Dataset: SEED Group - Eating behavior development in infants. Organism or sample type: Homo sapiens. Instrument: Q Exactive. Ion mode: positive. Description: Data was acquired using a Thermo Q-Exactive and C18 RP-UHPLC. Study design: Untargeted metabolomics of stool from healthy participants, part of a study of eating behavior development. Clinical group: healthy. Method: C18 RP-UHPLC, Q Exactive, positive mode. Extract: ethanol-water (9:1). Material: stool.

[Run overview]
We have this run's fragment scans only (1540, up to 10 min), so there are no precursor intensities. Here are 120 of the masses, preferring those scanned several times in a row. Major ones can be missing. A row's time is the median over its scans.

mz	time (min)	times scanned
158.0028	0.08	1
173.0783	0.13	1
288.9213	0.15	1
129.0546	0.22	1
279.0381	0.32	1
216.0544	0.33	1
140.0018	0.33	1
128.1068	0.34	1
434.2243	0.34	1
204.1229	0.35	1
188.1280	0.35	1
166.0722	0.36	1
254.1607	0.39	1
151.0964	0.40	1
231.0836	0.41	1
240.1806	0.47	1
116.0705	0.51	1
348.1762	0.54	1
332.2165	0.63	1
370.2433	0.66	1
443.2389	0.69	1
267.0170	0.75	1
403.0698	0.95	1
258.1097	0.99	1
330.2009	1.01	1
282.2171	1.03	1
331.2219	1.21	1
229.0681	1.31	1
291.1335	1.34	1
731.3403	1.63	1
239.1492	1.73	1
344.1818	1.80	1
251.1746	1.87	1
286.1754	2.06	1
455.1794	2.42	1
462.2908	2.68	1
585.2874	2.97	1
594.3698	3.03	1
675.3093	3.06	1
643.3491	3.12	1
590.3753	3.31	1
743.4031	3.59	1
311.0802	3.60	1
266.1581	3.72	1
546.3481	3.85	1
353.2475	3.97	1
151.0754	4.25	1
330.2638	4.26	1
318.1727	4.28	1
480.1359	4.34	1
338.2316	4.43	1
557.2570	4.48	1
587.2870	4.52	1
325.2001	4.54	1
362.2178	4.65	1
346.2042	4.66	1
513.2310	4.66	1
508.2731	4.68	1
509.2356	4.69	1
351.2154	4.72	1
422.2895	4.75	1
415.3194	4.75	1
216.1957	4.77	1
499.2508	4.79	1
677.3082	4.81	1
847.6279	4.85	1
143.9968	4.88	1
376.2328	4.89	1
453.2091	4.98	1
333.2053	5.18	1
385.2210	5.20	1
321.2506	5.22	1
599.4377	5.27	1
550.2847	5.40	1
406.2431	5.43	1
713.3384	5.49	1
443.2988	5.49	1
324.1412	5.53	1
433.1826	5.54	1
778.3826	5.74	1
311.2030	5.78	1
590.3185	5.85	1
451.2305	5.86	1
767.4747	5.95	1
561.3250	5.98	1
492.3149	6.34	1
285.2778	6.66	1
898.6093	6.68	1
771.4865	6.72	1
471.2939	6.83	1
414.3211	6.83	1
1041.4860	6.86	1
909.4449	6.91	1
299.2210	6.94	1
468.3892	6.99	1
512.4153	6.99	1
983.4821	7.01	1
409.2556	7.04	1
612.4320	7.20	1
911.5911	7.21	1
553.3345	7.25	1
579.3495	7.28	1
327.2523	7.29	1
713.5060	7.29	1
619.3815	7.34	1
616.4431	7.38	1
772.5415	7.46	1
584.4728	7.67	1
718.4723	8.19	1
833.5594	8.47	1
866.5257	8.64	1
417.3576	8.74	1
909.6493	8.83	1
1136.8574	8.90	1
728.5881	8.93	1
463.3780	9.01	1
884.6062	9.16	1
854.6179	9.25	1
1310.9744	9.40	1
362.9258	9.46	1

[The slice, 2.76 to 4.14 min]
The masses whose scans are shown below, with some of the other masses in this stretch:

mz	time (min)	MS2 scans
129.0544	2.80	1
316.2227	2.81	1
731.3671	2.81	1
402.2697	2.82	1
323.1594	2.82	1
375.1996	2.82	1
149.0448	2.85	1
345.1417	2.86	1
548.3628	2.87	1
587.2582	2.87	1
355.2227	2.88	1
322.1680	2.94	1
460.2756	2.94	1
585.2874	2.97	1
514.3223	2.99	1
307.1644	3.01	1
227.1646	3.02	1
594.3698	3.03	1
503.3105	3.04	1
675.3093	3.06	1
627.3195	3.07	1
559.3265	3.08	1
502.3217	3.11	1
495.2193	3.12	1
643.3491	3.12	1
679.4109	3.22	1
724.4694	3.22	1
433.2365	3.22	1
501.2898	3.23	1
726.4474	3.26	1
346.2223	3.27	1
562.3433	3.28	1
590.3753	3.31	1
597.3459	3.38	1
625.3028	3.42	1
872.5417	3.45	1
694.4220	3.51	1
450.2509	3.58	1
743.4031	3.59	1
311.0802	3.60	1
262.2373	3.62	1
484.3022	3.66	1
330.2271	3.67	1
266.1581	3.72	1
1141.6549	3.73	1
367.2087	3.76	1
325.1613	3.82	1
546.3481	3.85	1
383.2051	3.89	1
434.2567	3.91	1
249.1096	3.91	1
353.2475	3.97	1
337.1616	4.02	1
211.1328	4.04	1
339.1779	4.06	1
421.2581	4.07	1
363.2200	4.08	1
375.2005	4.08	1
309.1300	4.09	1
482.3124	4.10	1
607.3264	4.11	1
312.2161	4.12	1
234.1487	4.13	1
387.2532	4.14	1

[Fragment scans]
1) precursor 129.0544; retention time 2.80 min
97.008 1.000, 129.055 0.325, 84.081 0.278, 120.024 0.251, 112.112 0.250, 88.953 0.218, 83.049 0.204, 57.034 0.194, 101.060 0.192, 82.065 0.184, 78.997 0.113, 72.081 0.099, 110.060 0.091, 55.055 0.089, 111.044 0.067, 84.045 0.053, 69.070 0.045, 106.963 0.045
Losses from the precursor: CO to 101.060, CH2O2 to 83.049. Small ions: 84.045 C4H6NO+, 83.049 C5H7O+, 57.034 C3H5O+, 55.055 C4H7+.

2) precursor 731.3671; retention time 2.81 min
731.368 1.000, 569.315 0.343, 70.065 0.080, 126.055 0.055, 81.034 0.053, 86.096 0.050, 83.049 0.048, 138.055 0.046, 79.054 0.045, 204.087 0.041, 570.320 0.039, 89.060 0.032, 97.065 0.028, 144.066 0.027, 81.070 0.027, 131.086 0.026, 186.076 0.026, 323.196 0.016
Losses from the precursor: C6H10O5 to 569.315. Small ions: 144.066 C6H10NO3+, 89.060 C4H9O2+, 86.096 C5H12N+, 79.054 C6H7+, 70.065 C4H8N+.

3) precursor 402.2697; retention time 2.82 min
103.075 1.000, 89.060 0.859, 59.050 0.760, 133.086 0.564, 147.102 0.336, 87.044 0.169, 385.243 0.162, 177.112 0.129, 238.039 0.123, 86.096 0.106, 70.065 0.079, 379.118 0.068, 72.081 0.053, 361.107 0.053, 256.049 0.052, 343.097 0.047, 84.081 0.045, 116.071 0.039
Losses from the precursor: NH3 to 385.243. Assigned product ions: 103.075 C5H11O2+, 89.060 C4H9O2+. [M+NH4]+ of C17H36O9; best candidate, uncertain: COCCOCCOCCOCCOCCOCCOCCOCCO. (p = 0.69). Likely class: Organooxygen compounds.
Chance of each structure for C17H36O9 [M+NH4]+: COCCOCCOCCOCCOCCOCCOCCOCCO 69% | none of these 31%

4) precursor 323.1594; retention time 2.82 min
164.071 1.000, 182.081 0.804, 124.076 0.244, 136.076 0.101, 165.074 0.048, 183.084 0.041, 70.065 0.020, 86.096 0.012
Fragments: 182.081 C9H12NO3+, 164.071 C9H10NO2+, 124.076 C7H10NO+. Ion formula probably C16H23N2O5+. (p = 0.51)

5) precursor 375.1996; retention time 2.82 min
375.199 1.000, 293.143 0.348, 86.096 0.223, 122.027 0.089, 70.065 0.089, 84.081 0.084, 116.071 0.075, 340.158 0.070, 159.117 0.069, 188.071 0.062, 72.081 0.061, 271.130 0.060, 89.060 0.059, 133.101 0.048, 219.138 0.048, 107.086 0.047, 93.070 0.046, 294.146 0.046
Small ions: 159.117 C12H15+, 116.071 C5H10NO2+, 86.096 C5H12N+, 84.081 C5H10N+, 70.065 C4H8N+.

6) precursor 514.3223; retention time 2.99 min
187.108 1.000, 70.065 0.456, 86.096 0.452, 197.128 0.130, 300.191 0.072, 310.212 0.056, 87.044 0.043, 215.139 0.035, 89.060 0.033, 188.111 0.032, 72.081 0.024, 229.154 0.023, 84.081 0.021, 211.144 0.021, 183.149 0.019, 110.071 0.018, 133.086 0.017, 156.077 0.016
Fragments: 310.212 C16H28N3O3+, 300.191 C14H26N3O4+, 197.128 C10H17N2O2+, 187.108 C8H15N2O3+, 86.096 C5H12N+, 70.065 C4H8N+. Ion formula probably C24H44N5O7+. (p = 0.67)

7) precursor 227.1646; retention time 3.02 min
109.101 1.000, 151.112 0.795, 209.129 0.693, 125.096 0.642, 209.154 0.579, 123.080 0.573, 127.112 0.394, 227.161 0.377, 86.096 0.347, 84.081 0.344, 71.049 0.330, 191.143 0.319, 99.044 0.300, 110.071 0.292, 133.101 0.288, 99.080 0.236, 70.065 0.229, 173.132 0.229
Losses from the precursor: H2O to 209.154, 2 H2O to 191.143, 3 H2O to 173.132. Small ions: 109.101 C8H13+, 71.049 C4H7O+.

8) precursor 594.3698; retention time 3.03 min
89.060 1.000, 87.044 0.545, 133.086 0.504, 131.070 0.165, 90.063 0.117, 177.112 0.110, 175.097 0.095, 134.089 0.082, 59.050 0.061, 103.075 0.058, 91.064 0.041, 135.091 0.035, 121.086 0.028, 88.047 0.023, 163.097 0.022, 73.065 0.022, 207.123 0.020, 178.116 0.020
Fragments: 177.112 C8H17O4+, 175.097 C8H15O4+, 131.070 C6H11O3+, 89.060 C4H9O2+, 87.044 C4H7O2+, 59.050 C3H7O+. C25H56NO14+; most likely C25H52O14 as [M+NH4]+. No structure assigned. (p = 0.81)

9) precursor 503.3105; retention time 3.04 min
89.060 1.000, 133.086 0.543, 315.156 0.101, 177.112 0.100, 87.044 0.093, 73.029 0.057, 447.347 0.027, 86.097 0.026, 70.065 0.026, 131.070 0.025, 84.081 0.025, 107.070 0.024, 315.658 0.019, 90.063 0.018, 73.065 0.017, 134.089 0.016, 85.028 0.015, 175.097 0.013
Small ions: 89.060 C4H9O2+, 87.044 C4H7O2+, 73.029 C3H5O2+. Candidate ion formulas, none certain: C28H43N2O6+ 0.28.

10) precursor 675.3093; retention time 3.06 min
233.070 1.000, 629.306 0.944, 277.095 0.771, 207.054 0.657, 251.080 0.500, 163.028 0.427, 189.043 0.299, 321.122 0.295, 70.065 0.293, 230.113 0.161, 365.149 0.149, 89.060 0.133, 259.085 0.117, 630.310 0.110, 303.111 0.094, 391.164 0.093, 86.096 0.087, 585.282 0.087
Losses from the precursor: CH2O2 to 629.306. Small ions: 89.060 C4H9O2+, 86.096 C5H12N+, 70.065 C4H8N+.

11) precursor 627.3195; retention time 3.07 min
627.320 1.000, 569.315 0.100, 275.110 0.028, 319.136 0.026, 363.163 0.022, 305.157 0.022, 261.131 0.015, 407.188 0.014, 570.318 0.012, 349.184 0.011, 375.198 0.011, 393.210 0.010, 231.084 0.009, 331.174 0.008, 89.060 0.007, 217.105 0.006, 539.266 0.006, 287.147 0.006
Ion formula probably C26H52NaO15+. A better scan would help confirm this. (p = 0.70)

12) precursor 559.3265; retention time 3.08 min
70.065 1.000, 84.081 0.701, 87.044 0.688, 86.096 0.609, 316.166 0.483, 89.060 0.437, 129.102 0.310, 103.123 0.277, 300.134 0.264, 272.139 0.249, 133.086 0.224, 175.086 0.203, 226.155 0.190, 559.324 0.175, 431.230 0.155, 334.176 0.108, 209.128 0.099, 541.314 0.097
Assigned product ions: 87.044 C4H7O2+, 84.081 C5H10N+, 70.065 C4H8N+. Ion formula probably C28H43N6O6+. (p = 0.69)

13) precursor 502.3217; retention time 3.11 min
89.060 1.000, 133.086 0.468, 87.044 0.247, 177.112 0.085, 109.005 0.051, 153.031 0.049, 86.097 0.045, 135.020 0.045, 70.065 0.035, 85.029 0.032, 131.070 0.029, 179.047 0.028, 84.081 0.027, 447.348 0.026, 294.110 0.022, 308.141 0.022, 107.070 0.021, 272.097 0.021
Fragments: 177.112 C8H17O4+, 89.060 C4H9O2+, 87.044 C4H7O2+. The ion is C22H48NO11+. (p = 0.94). Likely class: Organooxygen compounds.
Chance of each structure: NCCOCCOCCOCCOCCOCCOCCOCCOCCOCCOCCO as [M+H]+ 24% | C=COCCOCCOCCOCCOCCOCCOCCOCCOCCOCCO as [M+NH4]+ 16% | CC(C)(C)OC(=O)COCCOCCOCCOCCOCCOCCOCCOCCO as [M+NH4]+ 4% | CCOCCOCCOCCOCCOCCOCCOCCOCCOCCOC(C)=O as [M+NH4]+ 4% | CCOCCOCCOCCOCCOCCOCCOCCOCCOCCC(=O)OC as [M+NH4]+ 3% | none of these 49%

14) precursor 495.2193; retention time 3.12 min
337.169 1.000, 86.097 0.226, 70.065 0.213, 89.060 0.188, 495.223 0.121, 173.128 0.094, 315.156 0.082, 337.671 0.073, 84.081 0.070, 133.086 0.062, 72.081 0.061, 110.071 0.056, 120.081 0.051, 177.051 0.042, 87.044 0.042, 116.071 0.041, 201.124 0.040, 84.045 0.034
Small ions: 89.060 C4H9O2+, 86.097 C5H12N+, 84.081 C5H10N+, 72.081 C4H10N+, 70.065 C4H8N+.

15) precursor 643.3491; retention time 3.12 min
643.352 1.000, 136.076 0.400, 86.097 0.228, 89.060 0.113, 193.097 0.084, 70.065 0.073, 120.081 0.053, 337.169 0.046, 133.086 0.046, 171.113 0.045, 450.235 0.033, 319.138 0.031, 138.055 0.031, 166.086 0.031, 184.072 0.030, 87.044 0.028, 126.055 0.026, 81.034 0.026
Small ions: 120.081 C8H10N+, 89.060 C4H9O2+, 87.044 C4H7O2+, 86.097 C5H12N+, 70.065 C4H8N+.

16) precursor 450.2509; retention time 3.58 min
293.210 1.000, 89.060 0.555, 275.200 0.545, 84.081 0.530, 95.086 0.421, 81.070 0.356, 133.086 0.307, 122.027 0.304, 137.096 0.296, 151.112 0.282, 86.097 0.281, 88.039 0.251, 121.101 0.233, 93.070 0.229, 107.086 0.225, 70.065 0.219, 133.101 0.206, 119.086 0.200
Small ions: 95.086 C7H11+, 89.060 C4H9O2+, 86.097 C5H12N+, 84.081 C5H10N+, 81.070 C6H9+. Candidate ion formulas, none certain: C24H36NO7+ 0.46; C21H40NO7S+ 0.19.

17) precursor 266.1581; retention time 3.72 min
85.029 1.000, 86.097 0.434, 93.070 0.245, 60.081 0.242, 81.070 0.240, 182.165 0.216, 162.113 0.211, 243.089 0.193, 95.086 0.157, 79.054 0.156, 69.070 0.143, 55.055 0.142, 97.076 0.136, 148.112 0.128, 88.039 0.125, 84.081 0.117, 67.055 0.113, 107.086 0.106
Small ions: 162.113 C7H16NO3+, 93.070 C7H9+, 86.097 C5H12N+, 81.070 C6H9+, 60.081 C3H10N+. Candidate ion formulas, none certain: C11H24NO6+ 0.24.

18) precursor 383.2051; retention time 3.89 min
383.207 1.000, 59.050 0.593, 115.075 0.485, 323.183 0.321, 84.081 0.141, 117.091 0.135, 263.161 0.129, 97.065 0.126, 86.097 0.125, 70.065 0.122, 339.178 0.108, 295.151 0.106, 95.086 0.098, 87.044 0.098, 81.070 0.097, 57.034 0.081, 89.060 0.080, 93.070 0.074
Small ions: 117.091 C6H13O2+, 86.097 C5H12N+, 84.081 C5H10N+, 70.065 C4H8N+, 59.050 C3H7O+.

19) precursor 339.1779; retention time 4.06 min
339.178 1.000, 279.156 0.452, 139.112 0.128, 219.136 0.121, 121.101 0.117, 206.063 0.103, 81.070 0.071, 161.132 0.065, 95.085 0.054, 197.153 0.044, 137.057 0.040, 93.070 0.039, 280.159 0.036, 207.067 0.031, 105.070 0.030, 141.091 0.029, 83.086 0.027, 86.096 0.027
Losses from the precursor: C2H4O2 to 279.156. Fragments: 279.156 C14H24NaO4+, 219.136 C12H20NaO2+, 139.112 C9H15O+. C16H28NaO6+; most likely C16H28O6 as [M+Na]+. No structure assigned. (p = 0.72)

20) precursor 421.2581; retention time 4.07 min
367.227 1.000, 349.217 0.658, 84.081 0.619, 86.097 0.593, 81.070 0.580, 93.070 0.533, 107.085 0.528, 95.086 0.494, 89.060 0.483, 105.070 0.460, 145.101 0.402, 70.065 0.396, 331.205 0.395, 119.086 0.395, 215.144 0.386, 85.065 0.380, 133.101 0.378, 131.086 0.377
Losses from the precursor: 3 H2O to 367.227. Small ions: 107.085 C8H11+, 93.070 C7H9+, 86.097 C5H12N+, 84.081 C5H10N+, 81.070 C6H9+.

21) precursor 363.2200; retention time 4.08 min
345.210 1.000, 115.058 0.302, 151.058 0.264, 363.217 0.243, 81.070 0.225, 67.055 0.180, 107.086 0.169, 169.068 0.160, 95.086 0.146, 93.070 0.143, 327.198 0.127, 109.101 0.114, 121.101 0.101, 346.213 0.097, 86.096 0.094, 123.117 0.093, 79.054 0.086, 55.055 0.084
Losses from the precursor: H2O to 345.210, 2 H2O to 327.198. Small ions: 107.086 C8H11+, 95.086 C7H11+, 93.070 C7H9+, 81.070 C6H9+, 67.055 C5H7+. Candidate ion formulas, none certain: C19H31N4OS+ 0.44.

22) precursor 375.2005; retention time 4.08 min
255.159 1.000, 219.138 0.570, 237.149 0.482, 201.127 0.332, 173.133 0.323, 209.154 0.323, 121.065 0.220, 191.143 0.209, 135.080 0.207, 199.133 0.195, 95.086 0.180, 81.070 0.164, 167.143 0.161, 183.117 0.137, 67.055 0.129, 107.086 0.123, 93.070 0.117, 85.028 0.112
C18H31O8+; most likely C18H30O8 as [M+H]+. No structure assigned. (p = 0.80)

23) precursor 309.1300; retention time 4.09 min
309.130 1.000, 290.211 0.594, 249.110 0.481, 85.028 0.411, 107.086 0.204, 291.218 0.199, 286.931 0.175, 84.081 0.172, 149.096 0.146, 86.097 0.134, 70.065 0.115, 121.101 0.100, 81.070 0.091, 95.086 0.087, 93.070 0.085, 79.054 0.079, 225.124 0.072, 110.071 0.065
Losses from the precursor: C2H4O2 to 249.110. Small ions: 107.086 C8H11+, 86.097 C5H12N+, 85.028 C4H5O2+, 84.081 C5H10N+, 70.065 C4H8N+.

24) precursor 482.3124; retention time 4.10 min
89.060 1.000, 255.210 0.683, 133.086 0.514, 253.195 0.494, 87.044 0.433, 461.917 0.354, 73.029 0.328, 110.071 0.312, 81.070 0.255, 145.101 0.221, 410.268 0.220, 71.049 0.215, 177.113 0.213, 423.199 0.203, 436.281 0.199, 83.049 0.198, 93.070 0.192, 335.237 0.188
C26H44NO7+; most likely C26H43NO7 as [M+H]+. No structure assigned. (p = 0.86) Likely class: Steroids and steroid derivatives. A better scan would help confirm this.

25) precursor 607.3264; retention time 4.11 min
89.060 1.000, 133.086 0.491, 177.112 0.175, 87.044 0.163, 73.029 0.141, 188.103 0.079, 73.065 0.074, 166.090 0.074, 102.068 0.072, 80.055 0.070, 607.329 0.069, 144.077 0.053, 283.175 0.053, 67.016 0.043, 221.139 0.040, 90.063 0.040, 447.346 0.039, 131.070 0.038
C27H52NaO13+; most likely C27H52O13 as [M+Na]+. No structure assigned. This ion alone may not settle the call. (p = 0.77)

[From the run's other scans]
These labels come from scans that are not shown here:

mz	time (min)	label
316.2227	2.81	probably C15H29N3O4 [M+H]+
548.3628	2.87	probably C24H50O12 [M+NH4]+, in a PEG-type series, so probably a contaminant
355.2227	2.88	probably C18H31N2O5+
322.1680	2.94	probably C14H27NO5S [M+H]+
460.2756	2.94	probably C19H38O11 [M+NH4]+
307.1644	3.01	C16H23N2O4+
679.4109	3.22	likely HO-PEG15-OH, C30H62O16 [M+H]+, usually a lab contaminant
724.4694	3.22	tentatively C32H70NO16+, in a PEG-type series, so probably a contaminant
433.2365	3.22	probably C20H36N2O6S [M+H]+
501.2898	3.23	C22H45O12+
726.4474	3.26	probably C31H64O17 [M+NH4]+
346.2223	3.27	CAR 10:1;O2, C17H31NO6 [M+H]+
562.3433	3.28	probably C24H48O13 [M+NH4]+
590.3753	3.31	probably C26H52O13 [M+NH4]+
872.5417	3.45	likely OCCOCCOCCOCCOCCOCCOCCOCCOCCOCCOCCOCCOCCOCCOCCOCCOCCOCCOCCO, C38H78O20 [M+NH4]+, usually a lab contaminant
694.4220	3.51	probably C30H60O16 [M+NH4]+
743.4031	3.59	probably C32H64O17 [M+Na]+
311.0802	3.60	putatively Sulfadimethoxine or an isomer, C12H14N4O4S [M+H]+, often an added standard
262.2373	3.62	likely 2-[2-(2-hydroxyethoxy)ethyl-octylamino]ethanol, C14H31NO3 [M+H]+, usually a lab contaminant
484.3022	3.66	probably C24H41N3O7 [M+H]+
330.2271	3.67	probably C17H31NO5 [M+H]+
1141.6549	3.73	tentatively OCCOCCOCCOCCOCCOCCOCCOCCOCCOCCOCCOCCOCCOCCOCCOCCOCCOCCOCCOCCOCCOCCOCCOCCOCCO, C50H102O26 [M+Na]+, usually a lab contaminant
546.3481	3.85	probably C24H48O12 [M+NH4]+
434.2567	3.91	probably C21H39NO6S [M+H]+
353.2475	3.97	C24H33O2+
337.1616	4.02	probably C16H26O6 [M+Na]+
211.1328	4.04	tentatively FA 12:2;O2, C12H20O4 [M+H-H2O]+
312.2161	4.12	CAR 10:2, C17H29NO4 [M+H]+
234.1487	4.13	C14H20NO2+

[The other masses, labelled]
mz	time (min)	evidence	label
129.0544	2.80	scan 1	unknown
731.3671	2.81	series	probably a PEG-type polymer or detergent, one of a series with steps of C2H4O
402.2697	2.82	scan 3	tentatively COCCOCCOCCOCCOCCOCCOCCOCCO, C17H36O9 [M+NH4]+, usually a lab contaminant
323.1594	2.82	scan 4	tentatively C16H23N2O5+
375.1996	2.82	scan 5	unknown
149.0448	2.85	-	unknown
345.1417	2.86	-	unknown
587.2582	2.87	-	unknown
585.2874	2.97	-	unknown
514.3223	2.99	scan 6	tentatively C24H44N5O7+
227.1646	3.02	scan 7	unknown
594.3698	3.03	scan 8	probably C25H52O14 [M+NH4]+, in a PEG-type series, so probably a contaminant
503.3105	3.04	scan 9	unknown
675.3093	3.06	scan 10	unknown
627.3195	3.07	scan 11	tentatively C26H52NaO15+
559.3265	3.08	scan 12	tentatively C28H43N6O6+
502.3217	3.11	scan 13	C22H48NO11+
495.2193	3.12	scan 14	unknown
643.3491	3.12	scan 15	unknown
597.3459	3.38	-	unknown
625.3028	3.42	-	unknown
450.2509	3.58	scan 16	unknown
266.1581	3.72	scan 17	unknown
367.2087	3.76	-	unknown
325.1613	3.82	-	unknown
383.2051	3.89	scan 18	unknown
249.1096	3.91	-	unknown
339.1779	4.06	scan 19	probably C16H28O6 [M+Na]+
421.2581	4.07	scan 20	unknown
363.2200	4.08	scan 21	unknown
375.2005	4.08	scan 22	probably C18H30O8 [M+H]+
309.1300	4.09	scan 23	unknown
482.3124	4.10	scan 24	probably C26H43NO7 [M+H]+
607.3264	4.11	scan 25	probably C27H52O13 [M+Na]+
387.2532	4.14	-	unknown